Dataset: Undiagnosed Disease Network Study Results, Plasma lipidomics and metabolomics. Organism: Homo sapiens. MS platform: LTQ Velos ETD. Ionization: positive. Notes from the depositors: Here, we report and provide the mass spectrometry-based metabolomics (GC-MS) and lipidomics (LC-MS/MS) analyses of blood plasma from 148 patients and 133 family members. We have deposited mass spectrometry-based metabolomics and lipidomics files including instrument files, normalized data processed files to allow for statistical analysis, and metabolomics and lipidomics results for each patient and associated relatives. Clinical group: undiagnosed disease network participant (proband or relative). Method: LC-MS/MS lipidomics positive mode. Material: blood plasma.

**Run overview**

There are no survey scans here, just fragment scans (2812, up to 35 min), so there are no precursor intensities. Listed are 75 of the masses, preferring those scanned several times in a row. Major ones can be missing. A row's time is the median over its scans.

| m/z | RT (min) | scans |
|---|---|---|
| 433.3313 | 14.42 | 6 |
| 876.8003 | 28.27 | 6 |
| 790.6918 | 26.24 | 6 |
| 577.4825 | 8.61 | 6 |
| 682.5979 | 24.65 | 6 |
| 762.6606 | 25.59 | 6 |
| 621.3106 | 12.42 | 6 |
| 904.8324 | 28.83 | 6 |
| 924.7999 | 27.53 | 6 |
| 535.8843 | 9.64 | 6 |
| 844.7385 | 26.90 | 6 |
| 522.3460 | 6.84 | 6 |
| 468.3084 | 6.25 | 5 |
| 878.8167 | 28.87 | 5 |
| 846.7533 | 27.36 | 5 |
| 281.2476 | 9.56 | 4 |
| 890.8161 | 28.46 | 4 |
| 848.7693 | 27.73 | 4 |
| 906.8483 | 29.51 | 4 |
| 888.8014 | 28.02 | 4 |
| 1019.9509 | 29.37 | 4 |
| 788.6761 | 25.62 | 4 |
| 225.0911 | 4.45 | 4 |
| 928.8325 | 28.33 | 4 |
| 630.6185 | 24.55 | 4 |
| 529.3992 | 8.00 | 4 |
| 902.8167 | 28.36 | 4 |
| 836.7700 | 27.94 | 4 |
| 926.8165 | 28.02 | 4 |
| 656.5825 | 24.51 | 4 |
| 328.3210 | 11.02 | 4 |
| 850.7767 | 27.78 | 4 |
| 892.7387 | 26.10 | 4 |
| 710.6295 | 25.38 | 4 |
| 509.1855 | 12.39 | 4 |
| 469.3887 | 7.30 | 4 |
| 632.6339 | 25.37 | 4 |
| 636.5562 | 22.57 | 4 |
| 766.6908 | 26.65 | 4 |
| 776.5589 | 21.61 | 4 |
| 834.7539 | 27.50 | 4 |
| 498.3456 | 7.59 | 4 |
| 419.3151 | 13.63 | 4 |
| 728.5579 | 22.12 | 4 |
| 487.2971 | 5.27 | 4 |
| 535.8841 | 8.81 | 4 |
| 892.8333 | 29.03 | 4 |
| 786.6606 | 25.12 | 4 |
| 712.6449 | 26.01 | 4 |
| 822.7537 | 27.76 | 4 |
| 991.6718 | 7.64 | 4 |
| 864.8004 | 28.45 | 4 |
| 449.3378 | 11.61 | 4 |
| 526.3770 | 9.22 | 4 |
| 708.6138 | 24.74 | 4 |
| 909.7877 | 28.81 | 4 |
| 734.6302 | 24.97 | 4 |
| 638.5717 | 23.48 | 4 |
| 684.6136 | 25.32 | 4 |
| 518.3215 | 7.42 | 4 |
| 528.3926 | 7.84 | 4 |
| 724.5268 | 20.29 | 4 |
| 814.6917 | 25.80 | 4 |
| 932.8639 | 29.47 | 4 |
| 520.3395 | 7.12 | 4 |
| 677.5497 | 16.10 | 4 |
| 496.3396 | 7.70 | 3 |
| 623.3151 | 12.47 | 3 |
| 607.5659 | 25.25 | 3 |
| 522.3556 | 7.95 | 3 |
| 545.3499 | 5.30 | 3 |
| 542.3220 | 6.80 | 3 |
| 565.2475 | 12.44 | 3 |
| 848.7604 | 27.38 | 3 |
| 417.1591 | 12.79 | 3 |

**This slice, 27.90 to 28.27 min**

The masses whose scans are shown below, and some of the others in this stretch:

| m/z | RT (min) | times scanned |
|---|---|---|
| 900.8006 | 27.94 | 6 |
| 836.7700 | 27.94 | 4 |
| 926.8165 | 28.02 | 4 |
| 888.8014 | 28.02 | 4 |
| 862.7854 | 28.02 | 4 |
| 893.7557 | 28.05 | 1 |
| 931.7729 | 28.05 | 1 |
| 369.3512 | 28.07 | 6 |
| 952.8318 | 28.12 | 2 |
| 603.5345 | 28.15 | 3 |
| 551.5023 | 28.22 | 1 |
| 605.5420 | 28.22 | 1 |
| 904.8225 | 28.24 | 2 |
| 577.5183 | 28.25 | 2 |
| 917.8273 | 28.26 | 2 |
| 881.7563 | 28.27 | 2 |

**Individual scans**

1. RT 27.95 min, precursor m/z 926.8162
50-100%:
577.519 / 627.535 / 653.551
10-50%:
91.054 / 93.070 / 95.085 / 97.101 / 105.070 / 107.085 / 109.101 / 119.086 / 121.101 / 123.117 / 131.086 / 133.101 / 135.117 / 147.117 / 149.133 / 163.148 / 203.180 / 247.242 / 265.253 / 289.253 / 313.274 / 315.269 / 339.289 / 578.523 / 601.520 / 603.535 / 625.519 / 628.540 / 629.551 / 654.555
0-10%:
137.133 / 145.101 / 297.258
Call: Level 3: TG 56:5 | C59H104O6 | [M+NH4]+.
Fragment ions:
91.054 = C7H7+
93.070 = C7H9+
95.085 = C7H11+
97.101 = C7H13+
105.070 = C8H9+
107.085 = C8H11+
109.101 = C8H13+
119.086 = C9H11+
121.101 = C9H13+
123.117 = C9H15+
131.086 = C10H11+
133.101 = C10H13+
135.117 = C10H15+
137.133 = C10H17+
145.101 = C11H13+
147.117 = C11H15+
149.133 = C11H17+
163.148 = C12H19+
203.180 = C15H23+
247.242 = C18H31+
265.253 = C18H33O+
289.253 = C20H33O+
297.258 = C22H33+
313.274 = C19H37O3+
315.269 = C22H35O+
339.289 = C21H39O3+
577.519 = C37H69O4+
601.520 = C39H69O4+
603.535 = C39H71O4+
625.519 = C41H69O4+
627.535 = C41H71O4+
629.551 = C41H73O4+
653.551 = C43H73O4+

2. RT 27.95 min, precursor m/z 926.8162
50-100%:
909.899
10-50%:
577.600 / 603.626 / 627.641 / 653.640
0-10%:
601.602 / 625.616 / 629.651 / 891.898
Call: Ion formula probably C59H108NO6+. Some main peaks are unassigned, so the spectrum may be mixed.

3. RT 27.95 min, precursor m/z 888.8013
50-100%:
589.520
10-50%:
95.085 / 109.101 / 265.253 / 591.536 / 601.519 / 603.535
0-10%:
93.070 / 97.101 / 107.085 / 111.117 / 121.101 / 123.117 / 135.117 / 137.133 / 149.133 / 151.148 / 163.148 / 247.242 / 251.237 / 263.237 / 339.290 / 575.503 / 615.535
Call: [M+NH4]+ of TG 53:3, C56H102O6 (rule-based lipid annotation).
Fragment ions:
95.085 = C7H11+
97.101 = C7H13+
109.101 = C8H13+
111.117 = C8H15+
121.101 = C9H13+
123.117 = C9H15+
135.117 = C10H15+
137.133 = C10H17+
149.133 = C11H17+
247.242 = C18H31+
251.237 = C17H31O+
263.237 = C18H31O+
265.253 = C18H33O+
339.290 = C21H39O3+
589.520 = C38H69O4+
591.536 = C38H71O4+
601.519 = C39H69O4+
603.535 = C39H71O4+
615.535 = C40H71O4+

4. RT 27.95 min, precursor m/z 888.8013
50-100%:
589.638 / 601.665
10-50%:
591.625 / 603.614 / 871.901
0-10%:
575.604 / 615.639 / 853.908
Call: Ion formula C56H106NO6+; adduct and structure open. A better scan would help confirm this.

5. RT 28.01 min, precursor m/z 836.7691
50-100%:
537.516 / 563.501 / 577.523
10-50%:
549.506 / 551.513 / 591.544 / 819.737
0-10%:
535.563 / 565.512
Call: [M+NH4]+ of TG 49:1, C52H98O6 (rule-based lipid annotation).

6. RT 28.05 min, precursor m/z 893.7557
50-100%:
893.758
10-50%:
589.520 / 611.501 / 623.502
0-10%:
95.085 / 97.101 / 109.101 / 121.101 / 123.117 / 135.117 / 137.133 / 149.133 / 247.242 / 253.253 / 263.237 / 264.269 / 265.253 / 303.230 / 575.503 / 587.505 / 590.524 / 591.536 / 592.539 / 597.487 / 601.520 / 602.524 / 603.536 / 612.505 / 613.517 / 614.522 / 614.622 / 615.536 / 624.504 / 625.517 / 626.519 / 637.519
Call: Comes out with scan 3, and together they fit one molecule, C56H102O6, as [M+NH4]+ there and [M+Na]+ here. That would make the ion C56H102NaO6+.
Fragment ions:
95.085 = C7H11+
97.101 = C7H13+
109.101 = C8H13+
121.101 = C9H13+
123.117 = C9H15+
135.117 = C10H15+
137.133 = C10H17+
149.133 = C11H17+
247.242 = C18H31+
253.253 = C17H33O+
263.237 = C18H31O+
265.253 = C18H33O+
303.230 = C18H32NaO2+
587.505 = C38H67O4+
589.520 = C38H69O4+
591.536 = C38H71O4+
603.536 = C39H71O4+
615.536 = C40H71O4+
623.502 = C39H68NaO4+
637.519 = C40H70NaO4+
893.758 = C56H102NaO6+ (precursor)

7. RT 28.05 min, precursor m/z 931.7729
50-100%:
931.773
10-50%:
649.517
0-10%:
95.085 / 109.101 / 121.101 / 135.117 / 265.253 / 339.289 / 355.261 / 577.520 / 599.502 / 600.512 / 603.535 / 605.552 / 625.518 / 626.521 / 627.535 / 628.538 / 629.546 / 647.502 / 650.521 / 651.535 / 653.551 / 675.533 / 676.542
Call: Appears at about the same time as scan 1, and together they fit one molecule, C59H104O6, as [M+NH4]+ there and [M+Na]+ here. So this ion is probably C59H104NaO6+.
Fragment ions:
95.085 = C7H11+
109.101 = C8H13+
121.101 = C9H13+
135.117 = C10H15+
265.253 = C18H33O+
339.289 = C21H39O3+
355.261 = C22H36NaO2+
605.552 = C39H73O4+
629.546 = C39H74NaO4+
647.502 = C41H68NaO4+
675.533 = C43H72NaO4+
931.773 = C59H104NaO6+ (precursor)

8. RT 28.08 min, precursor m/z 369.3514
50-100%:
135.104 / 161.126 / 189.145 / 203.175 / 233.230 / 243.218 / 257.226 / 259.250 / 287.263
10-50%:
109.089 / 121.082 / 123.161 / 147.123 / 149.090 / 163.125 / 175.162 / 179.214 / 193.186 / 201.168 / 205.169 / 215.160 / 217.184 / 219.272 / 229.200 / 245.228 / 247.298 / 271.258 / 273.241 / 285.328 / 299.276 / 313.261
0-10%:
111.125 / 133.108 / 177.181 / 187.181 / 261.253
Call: Ion formula probably C27H45+. A better scan would help confirm this. Some main peaks are unassigned, so the spectrum may be mixed.

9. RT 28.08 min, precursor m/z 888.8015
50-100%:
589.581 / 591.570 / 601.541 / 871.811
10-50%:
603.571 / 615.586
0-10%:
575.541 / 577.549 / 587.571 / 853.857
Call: Ion formula probably C56H106NO6+.
Fragment ions:
575.541 = C38H71O3+
591.570 = C39H75O3+
601.541 = C36H73O6+
603.571 = C40H75O3+

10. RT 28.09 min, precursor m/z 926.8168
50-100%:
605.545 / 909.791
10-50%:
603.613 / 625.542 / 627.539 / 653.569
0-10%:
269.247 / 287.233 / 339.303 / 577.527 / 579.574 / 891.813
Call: Ion formula C59H108NO6+; adduct and structure open.

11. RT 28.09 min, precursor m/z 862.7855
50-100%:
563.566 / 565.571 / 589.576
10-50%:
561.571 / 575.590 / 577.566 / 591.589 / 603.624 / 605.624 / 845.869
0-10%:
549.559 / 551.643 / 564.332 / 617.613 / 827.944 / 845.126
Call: Ion formula C54H104NO6+; adduct and structure open. A better scan would help confirm this.

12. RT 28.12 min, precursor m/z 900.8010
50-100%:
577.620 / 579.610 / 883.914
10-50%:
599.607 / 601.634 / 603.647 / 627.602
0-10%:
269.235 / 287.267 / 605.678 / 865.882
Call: Ion formula probably C57H106NO6+.

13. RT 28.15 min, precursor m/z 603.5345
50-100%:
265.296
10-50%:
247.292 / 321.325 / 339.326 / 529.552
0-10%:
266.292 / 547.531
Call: Ion formula C39H71O4+; adduct and structure open. A better scan would help confirm this.

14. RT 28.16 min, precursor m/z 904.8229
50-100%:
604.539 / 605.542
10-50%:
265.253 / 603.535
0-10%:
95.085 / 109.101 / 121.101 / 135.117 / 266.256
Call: Ion formula C57H108NO6+; adduct and structure open. The selected precursor is its M+2 isotope peak.

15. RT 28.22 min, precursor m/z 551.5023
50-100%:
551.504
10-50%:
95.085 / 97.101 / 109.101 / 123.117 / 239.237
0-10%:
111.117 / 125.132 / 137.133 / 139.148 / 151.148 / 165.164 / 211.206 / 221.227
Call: Ion formula C35H67O4+; adduct and structure open. Class: Glycerolipids.
Fragment ions:
95.085 = C7H11+
97.101 = C7H13+
109.101 = C8H13+
111.117 = C8H15+
123.117 = C9H15+
125.132 = C9H17+
137.133 = C10H17+
151.148 = C11H19+
165.164 = C12H21+
211.206 = C14H27O+
221.227 = C16H29+
239.237 = C16H31O+
551.504 = C35H67O4+ (precursor)

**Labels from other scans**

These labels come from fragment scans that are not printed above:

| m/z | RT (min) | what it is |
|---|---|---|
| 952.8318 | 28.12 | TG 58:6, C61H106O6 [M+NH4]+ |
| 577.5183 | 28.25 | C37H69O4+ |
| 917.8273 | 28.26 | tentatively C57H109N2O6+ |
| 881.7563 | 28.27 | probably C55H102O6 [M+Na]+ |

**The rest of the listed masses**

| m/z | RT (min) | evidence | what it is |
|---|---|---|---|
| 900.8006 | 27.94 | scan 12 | tentatively C57H106NO6+ |
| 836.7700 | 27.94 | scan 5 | TG 49:1, C52H98O6 [M+NH4]+ |
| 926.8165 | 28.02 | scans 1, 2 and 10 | TG 56:5, C59H104O6 [M+NH4]+ |
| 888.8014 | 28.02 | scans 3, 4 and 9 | TG 53:3, C56H102O6 [M+NH4]+ |
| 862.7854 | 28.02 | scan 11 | probably C54H104NO6+ |
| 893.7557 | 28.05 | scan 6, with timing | probably [M+Na]+ of the molecule that gives 888.8014 (TG 53:3) |
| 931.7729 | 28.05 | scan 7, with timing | probably [M+Na]+ of the molecule that gives 926.8165 (TG 56:5) |
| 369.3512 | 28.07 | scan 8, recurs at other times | tentatively C27H45+ (the spectrum may be mixed) (perhaps background, or a peak's tail) |
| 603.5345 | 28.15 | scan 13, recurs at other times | probably C39H71O4+ (perhaps background, or a peak's tail) |
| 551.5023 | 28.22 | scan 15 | C35H67O4+ |
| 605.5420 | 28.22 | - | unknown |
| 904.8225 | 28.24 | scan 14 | perhaps an isotope peak of C57H108NO6+ |

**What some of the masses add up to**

- At 28.02 min, 2 masses probably come from one molecule, TG 56:5 (C59H104O6): 926.8165 [M+NH4]+ and 931.7729 [M+Na]+.
- At 28.02 min, 2 masses probably come from one molecule, TG 53:3 (C56H102O6): 888.8014 [M+NH4]+ and 893.7557 [M+Na]+.